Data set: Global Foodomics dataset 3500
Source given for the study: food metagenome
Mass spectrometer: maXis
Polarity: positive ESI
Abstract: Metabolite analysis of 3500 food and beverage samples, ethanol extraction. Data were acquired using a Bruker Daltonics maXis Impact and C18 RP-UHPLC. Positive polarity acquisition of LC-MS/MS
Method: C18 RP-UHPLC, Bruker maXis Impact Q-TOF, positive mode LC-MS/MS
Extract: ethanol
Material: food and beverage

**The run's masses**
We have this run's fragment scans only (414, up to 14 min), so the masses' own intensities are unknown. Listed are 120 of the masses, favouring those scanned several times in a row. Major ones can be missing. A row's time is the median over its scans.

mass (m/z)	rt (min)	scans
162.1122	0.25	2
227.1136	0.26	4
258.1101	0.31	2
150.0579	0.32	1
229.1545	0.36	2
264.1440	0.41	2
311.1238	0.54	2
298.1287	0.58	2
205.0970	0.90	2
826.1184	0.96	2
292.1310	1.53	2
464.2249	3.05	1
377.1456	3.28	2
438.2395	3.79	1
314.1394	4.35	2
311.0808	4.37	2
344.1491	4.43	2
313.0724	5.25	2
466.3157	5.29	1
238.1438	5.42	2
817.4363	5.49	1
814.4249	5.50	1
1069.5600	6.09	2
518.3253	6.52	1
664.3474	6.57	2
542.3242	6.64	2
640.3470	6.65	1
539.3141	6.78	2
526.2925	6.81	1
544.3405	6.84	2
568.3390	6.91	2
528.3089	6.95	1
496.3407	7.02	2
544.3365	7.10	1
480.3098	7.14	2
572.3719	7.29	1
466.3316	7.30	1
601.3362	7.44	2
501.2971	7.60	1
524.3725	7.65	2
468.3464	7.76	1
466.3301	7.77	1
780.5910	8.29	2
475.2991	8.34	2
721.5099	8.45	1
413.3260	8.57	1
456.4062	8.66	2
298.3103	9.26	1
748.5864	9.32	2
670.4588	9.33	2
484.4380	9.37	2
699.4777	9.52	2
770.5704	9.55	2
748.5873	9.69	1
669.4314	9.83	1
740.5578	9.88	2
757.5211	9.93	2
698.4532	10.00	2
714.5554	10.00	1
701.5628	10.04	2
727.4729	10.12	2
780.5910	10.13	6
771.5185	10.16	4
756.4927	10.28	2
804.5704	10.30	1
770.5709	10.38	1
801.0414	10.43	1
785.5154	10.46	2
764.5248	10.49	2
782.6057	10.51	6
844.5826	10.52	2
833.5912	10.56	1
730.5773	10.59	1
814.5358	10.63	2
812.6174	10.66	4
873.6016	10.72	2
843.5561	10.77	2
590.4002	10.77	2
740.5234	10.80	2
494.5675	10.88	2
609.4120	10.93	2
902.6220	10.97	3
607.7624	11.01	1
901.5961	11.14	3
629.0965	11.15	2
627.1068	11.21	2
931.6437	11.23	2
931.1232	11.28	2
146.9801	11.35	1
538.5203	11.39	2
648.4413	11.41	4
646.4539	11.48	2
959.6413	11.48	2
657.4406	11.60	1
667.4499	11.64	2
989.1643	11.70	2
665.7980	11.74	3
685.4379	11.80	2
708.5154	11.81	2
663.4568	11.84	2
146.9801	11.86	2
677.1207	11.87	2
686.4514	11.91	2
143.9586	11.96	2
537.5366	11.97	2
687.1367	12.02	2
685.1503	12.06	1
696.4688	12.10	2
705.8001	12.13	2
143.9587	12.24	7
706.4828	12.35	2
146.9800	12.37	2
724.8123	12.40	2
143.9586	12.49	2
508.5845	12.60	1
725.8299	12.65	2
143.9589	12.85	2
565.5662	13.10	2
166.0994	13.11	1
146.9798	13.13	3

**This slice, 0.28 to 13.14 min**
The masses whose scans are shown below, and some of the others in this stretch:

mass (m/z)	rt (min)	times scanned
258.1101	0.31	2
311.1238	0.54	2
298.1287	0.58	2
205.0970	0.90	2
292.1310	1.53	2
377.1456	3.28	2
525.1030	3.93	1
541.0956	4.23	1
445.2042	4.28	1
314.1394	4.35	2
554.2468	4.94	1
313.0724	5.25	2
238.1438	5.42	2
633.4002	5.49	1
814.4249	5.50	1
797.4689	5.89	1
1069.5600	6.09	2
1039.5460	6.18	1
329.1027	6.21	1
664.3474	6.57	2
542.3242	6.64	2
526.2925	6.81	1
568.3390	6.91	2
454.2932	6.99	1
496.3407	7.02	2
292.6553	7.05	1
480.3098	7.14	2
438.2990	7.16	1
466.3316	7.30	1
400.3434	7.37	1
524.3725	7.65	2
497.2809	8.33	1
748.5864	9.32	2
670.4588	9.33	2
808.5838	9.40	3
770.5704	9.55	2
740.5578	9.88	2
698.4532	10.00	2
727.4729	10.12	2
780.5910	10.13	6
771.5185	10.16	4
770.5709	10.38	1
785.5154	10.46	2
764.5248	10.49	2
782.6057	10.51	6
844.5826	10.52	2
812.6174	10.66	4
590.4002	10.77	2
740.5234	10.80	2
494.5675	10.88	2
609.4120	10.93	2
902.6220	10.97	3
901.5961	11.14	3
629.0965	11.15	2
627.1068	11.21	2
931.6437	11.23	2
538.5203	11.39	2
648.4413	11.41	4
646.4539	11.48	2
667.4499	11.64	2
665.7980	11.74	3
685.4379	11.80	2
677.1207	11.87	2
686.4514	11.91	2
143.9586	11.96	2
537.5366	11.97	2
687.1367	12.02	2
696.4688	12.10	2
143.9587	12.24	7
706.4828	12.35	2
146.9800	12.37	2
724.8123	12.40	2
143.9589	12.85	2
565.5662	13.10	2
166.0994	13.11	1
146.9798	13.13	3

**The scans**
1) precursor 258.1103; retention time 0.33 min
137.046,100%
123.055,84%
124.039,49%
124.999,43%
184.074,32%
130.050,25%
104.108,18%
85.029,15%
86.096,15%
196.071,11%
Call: Ion formula C8H21NO6P+; adduct and structure open.

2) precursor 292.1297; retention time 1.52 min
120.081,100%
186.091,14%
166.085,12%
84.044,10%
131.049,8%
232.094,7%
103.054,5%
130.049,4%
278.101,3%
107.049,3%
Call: Ion formula C14H18N3O4+; adduct and structure open. Class: Carboxylic acids and derivatives. This scan alone may not settle the call.
Peak assignments:
m/z 84.044 C4H6NO+
m/z 103.054 C8H7+
m/z 120.081 C8H10N+
m/z 131.049 C9H7O+
m/z 166.085 C9H12NO2+
m/z 186.091 C12H12NO+

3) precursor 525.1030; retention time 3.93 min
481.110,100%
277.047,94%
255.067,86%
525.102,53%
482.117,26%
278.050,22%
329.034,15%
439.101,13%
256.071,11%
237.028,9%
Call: Likely Malonyldaidzin, O=C(O)CC(=O)OCC1OC(Oc2ccc3c(=O)c(-c4ccc(O)cc4)coc3c2)C(O)C(O)C1O or a close isomer (C24H22O12, [M+Na]+).
Candidates for C24H22O12 [M+Na]+, with the chance of each:
Malonyldaidzin, O=C(O)CC(=O)OCC1OC(Oc2ccc3c(=O)c(-c4ccc(O)cc4)coc3c2)C(O)C(O)C1O, p=43%
O=C(O)CC(=O)OCC1OC(Oc2cc(O)c3c(=O)c(-c4ccccc4)coc3c2)C(O)C(O)C1O, p=7%
something else, p=50%
Peak assignments:
m/z 481.110 C23H22NaO10+ (CO2 lost)
m/z 525.102 C24H22NaO12+ precursor

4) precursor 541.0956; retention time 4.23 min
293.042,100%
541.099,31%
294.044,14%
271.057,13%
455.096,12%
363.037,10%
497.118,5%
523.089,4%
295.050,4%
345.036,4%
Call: Likely Malonylgenistin, O=C(O)CC(=O)OCC1OC(Oc2cc(O)c3c(=O)c(-c4ccc(O)cc4)coc3c2)C(O)C(O)C1O or a close isomer (C24H22O13, [M+Na]+).
Candidates for C24H22O13 [M+Na]+, with the chance of each:
Malonylgenistin, O=C(O)CC(=O)OCC1OC(Oc2cc(O)c3c(=O)c(-c4ccc(O)cc4)coc3c2)C(O)C(O)C1O, p=23%
O=C(O)CC(=O)OCC1OC(Oc2cc(O)c3c(=O)cc(-c4ccc(O)cc4)oc3c2)C(O)C(O)C1O, p=16%
something else, p=61%
Peak assignments:
m/z 271.057 C13H12NaO5+
m/z 541.099 C24H22NaO13+ precursor

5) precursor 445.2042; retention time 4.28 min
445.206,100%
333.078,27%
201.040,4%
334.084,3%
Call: Tentatively 1-Octen-3-yl primeveroside, C=CC(CCCCC)OC1OC(COC2OCC(O)C(O)C2O)C(O)C(O)C1O or a related isomer (C19H34O10, [M+Na]+). Class: Fatty Acyls.
Candidates for C19H34O10 [M+Na]+, with the chance of each:
1-Octen-3-yl primeveroside, C=CC(CCCCC)OC1OC(COC2OCC(O)C(O)C2O)C(O)C(O)C1O, p=33%
something else, p=67%
Peak assignments:
m/z 201.040 C8H9O6+
m/z 333.078 C11H18NaO10+
m/z 445.206 C19H34NaO10+ precursor

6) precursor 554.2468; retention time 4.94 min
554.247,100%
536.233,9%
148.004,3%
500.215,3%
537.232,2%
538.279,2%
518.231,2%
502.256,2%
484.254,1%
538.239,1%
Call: Mass differences fit H2O to 536.233, 3 H2O to 500.215.

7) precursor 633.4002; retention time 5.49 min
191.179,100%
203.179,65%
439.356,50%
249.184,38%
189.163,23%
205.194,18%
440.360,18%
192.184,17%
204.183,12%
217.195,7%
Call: Likely Calenduloside E, CC1(C)CCC2(C(=O)O)CCC3(C)C(=CCC4C5(C)CCC(OC6OC(C(=O)O)C(O)C(O)C6O)C(C)(C)C5CCC43C)C2C1 or a close isomer (C36H56O9, [M+H]+). Class: Prenol lipids.
Peak assignments:
m/z 189.163 C14H21+
m/z 191.179 C14H23+
m/z 203.179 C15H23+
m/z 205.194 C15H25+
m/z 217.195 C16H25+
m/z 249.184 C16H25O2+
m/z 439.356 C30H47O2+

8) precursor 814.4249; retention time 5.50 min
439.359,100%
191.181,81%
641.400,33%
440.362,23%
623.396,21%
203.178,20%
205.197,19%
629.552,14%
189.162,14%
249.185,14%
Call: No confident match or formula.

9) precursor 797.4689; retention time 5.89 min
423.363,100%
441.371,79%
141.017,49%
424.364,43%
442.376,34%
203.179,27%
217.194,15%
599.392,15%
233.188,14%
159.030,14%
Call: Tentatively Soyasaponin III, CC1(C)CC(O)C2(C)CCC3(C)C(=CCC4C5(C)CCC(OC6OC(C(=O)O)C(O)C(O)C6OC6OC(CO)C(O)C(O)C6O)C(C)(CO)C5CCC43C)C2C1 or a related isomer (C42H68O14, [M+H]+). Class: Prenol lipids.
Peak assignments:
m/z 141.017 C6H5O4+
m/z 203.179 C15H23+
m/z 217.194 C16H25+
m/z 233.188 C16H25O+
m/z 423.363 C30H47O+
m/z 441.371 C30H49O2+
m/z 599.392 C36H55O7+

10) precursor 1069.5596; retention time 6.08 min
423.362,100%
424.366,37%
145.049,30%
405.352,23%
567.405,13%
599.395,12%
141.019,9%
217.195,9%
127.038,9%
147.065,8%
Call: Likely Soyasaponin bg, CC1=C(O)C(=O)CC(OC2CC(C)(C)CC3C4=CCC5C6(C)CCC(OC7OC(C(=O)O)C(O)C(O)C7OC7OC(CO)C(O)C(O)C7OC7OC(C)C(O)C(O)C7O)C(C)(CO)C6CCC5(C)C4(C)CCC23C)O1 or a close isomer (C54H84O21, [M+H]+).
Peak assignments:
m/z 127.038 C6H7O3+
m/z 141.019 C6H5O4+
m/z 145.049 C6H9O4+
m/z 147.065 C6H11O4+
m/z 217.195 C16H25+
m/z 405.352 C30H45+
m/z 423.362 C30H47O+

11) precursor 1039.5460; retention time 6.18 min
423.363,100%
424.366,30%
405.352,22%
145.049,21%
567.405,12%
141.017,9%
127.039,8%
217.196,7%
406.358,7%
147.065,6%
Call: Likely 3-Rha(1-2)Ara(1-2)GluA-22-DDMP Soyasaponenol B (NMR), CC1=C(O)C(=O)CC(OC2CC(C)(C)CC3C4=CCC5C6(C)CCC(OC7OC(C(=O)O)C(O)C(O)C7OC7OCC(O)C(O)C7OC7OC(C)C(O)C(O)C7O)C(C)(CO)C6CCC5(C)C4(C)CCC23C)O1 or a close isomer (C53H82O20, [M+H]+). Class: Organooxygen compounds.
Peak assignments:
m/z 127.039 C6H7O3+
m/z 141.017 C6H5O4+
m/z 145.049 C6H9O4+
m/z 147.065 C6H11O4+
m/z 217.196 C16H25+
m/z 405.352 C30H45+
m/z 423.363 C30H47O+

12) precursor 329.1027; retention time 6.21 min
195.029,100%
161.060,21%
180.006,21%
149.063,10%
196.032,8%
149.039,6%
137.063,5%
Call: [M+H]+ of C18H16O6; best candidate, uncertain: Betagarin, COc1ccccc1C1CC(=O)c2c(cc3c(c2OC)OCO3)O1. Class: Flavonoids.
Candidates for C18H16O6 [M+H]+, with the chance of each:
Betagarin, COc1ccccc1C1CC(=O)c2c(cc3c(c2OC)OCO3)O1, p=59%
something else, p=41%
Peak assignments:
m/z 161.060 C10H9O2+
m/z 195.029 C9H7O5+

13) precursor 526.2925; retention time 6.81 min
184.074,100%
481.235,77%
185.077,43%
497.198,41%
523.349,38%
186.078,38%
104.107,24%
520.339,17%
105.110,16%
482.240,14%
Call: Ion formula C27H45NO7P+; adduct and structure open. This scan alone may not settle the call.

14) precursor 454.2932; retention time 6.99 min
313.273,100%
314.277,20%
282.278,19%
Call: Probably LPE 16:0, C21H44NO7P, as [M+H]+.
Peak assignments:
m/z 282.278 C18H36NO+
m/z 313.273 C19H37O3+

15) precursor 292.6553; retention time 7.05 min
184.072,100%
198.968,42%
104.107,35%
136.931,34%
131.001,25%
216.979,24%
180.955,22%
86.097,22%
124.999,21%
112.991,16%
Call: Fragments with one fitting formula: 86.097 C5H12N+.

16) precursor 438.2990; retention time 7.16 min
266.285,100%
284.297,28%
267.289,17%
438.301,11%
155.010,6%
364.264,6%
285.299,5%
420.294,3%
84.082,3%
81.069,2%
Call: Ion formula C21H45NO6P+; adduct and structure open. This scan alone may not settle the call.
Peak assignments:
m/z 155.010 C3H8O5P+
m/z 266.285 C18H36N+
m/z 438.301 C21H45NO6P+ precursor

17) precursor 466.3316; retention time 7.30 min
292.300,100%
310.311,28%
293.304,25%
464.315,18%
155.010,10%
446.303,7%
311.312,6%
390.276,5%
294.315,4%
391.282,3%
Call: Probably LPE O-18:1, C23H48NO6P, as [M+H]+.
Peak assignments:
m/z 155.010 C3H8O5P+
m/z 292.300 C20H38N+
m/z 294.315 C20H40N+
m/z 310.311 C20H40NO+
m/z 390.276 C20H41NO4P+ (C3H8O2 lost)

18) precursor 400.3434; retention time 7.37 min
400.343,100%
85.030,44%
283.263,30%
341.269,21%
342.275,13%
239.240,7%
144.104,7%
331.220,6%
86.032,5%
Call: Ion formula C23H46NO4+; adduct and structure open. This scan alone may not settle the call.

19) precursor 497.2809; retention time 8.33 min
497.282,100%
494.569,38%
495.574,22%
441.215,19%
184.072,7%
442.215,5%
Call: Ion formula C28H43NaO4P+; adduct and structure open. Another ion of the same compound would help confirm this.

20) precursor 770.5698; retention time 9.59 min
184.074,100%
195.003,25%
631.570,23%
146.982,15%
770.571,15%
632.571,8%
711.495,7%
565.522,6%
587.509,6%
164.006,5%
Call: Ion C43H81NO8P+, likely [M+H]+ of C43H80NO8P; structure open.
Peak assignments:
m/z 711.495 C40H72O8P+ (C3H9N lost)
m/z 770.571 C43H81NO8P+ precursor

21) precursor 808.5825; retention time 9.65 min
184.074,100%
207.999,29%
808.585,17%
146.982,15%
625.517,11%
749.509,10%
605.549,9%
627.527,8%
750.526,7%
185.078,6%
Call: Ion formula probably C44H84NNaO8P+. Class: Glycerophospholipids.
Peak assignments:
m/z 146.982 C2H5NaO4P+
m/z 749.509 C41H75NaO8P+ (C3H9N lost)
m/z 808.585 C44H84NNaO8P+ precursor

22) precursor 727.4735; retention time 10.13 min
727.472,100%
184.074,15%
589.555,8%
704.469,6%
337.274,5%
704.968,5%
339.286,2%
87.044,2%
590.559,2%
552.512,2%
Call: Fragments with one fitting formula: 87.044 C4H7O2+.

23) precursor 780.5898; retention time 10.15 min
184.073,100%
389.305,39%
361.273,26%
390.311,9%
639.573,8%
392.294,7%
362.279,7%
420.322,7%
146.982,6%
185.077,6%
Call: Ion formula probably C45H83NO7P+. Class: Glycerophospholipids.
Peak assignments:
m/z 361.273 C23H37O3+
m/z 389.305 C25H41O3+
m/z 639.573 C43H75O3+

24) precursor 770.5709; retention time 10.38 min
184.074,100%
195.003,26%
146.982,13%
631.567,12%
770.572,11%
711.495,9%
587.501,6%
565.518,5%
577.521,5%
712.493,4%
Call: Ion C43H81NO8P+, likely [M+H]+ of C43H80NO8P; structure open.
Peak assignments:
m/z 565.518 C36H69O4+
m/z 587.501 C38H67O4+
m/z 631.567 C41H75O4+
m/z 711.495 C40H72O8P+ (C3H9N lost)
m/z 712.493 C39H71NO8P+ (C4H10 lost)
m/z 770.572 C43H81NO8P+ precursor

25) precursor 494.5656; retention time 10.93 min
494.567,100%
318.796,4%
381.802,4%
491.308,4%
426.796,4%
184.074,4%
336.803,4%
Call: Reads as inorganic or metal-containing ion.

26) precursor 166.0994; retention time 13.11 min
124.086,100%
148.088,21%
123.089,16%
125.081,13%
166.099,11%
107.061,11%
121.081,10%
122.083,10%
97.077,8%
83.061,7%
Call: Mass differences fit H2O to 148.088. Fragments with one fitting formula: 97.077 C5H9N2+, 83.061 C4H7N2+.

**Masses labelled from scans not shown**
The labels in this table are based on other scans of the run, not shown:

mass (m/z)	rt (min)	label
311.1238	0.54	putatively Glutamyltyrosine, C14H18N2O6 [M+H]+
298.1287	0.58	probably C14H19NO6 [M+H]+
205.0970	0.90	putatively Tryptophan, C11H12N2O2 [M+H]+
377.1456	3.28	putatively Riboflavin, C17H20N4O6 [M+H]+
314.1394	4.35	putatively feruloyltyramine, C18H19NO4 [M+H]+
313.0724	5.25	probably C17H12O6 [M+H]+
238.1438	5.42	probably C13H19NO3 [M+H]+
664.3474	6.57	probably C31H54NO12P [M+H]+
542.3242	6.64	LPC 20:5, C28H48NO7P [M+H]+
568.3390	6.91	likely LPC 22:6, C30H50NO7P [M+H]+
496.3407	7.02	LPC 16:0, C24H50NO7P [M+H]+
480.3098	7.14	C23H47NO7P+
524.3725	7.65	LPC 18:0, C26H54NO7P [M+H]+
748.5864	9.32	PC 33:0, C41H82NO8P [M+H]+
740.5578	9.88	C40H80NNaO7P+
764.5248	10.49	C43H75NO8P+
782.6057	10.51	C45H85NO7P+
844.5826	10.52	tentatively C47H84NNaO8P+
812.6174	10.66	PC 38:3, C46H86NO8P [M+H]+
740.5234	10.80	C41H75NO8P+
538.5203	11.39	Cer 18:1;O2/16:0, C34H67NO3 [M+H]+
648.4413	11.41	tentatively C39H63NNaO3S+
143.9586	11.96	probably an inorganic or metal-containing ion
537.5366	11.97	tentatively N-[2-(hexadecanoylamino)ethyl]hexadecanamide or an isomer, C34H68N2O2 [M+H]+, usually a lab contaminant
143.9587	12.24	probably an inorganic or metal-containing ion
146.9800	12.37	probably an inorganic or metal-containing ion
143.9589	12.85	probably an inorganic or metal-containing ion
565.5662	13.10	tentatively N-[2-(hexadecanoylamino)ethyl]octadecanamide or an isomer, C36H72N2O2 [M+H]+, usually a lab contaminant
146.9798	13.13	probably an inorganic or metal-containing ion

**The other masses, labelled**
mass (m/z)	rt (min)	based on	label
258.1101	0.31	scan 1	probably C8H21NO6P+
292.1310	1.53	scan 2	probably C14H18N3O4+
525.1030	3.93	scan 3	likely Malonyldaidzin or an isomer, C24H22O12 [M+Na]+
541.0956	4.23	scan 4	likely Malonylgenistin or an isomer, C24H22O13 [M+Na]+
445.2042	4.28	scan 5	tentatively 1-Octen-3-yl primeveroside or an isomer, C19H34O10 [M+Na]+
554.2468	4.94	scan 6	no label
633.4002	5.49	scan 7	likely Calenduloside E or an isomer, C36H56O9 [M+H]+
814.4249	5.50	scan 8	no label
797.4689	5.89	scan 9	tentatively Soyasaponin III or an isomer, C42H68O14 [M+H]+
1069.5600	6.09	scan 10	likely Soyasaponin bg or an isomer, C54H84O21 [M+H]+
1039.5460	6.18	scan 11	likely 3-Rha(1-2)Ara(1-2)GluA-22-DDMP Soyasaponenol B (NMR) or an isomer, C53H82O20 [M+H]+
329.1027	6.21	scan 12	tentatively Betagarin, C18H16O6 [M+H]+
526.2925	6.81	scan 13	probably C27H45NO7P+
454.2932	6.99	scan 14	likely LPE 16:0, C21H44NO7P [M+H]+
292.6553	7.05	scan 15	no label
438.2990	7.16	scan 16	probably C21H45NO6P+
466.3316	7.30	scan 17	likely LPE O-18:1, C23H48NO6P [M+H]+
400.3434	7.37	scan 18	probably C23H46NO4+
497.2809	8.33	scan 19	probably C28H43NaO4P+
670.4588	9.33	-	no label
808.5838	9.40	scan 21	tentatively C44H84NNaO8P+
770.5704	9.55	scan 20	probably C43H80NO8P [M+H]+
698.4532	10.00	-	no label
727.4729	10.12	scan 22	no label
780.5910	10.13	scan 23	tentatively C45H83NO7P+
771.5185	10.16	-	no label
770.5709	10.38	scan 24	probably C43H80NO8P [M+H]+
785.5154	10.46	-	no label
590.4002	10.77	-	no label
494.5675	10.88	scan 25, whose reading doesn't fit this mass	no label
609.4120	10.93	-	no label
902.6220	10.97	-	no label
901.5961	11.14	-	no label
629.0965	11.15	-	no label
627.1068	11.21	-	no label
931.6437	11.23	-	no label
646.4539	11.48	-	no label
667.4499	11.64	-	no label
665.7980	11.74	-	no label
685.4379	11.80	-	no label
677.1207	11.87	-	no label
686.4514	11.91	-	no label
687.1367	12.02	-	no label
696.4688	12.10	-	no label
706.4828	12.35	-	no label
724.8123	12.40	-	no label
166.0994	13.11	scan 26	no label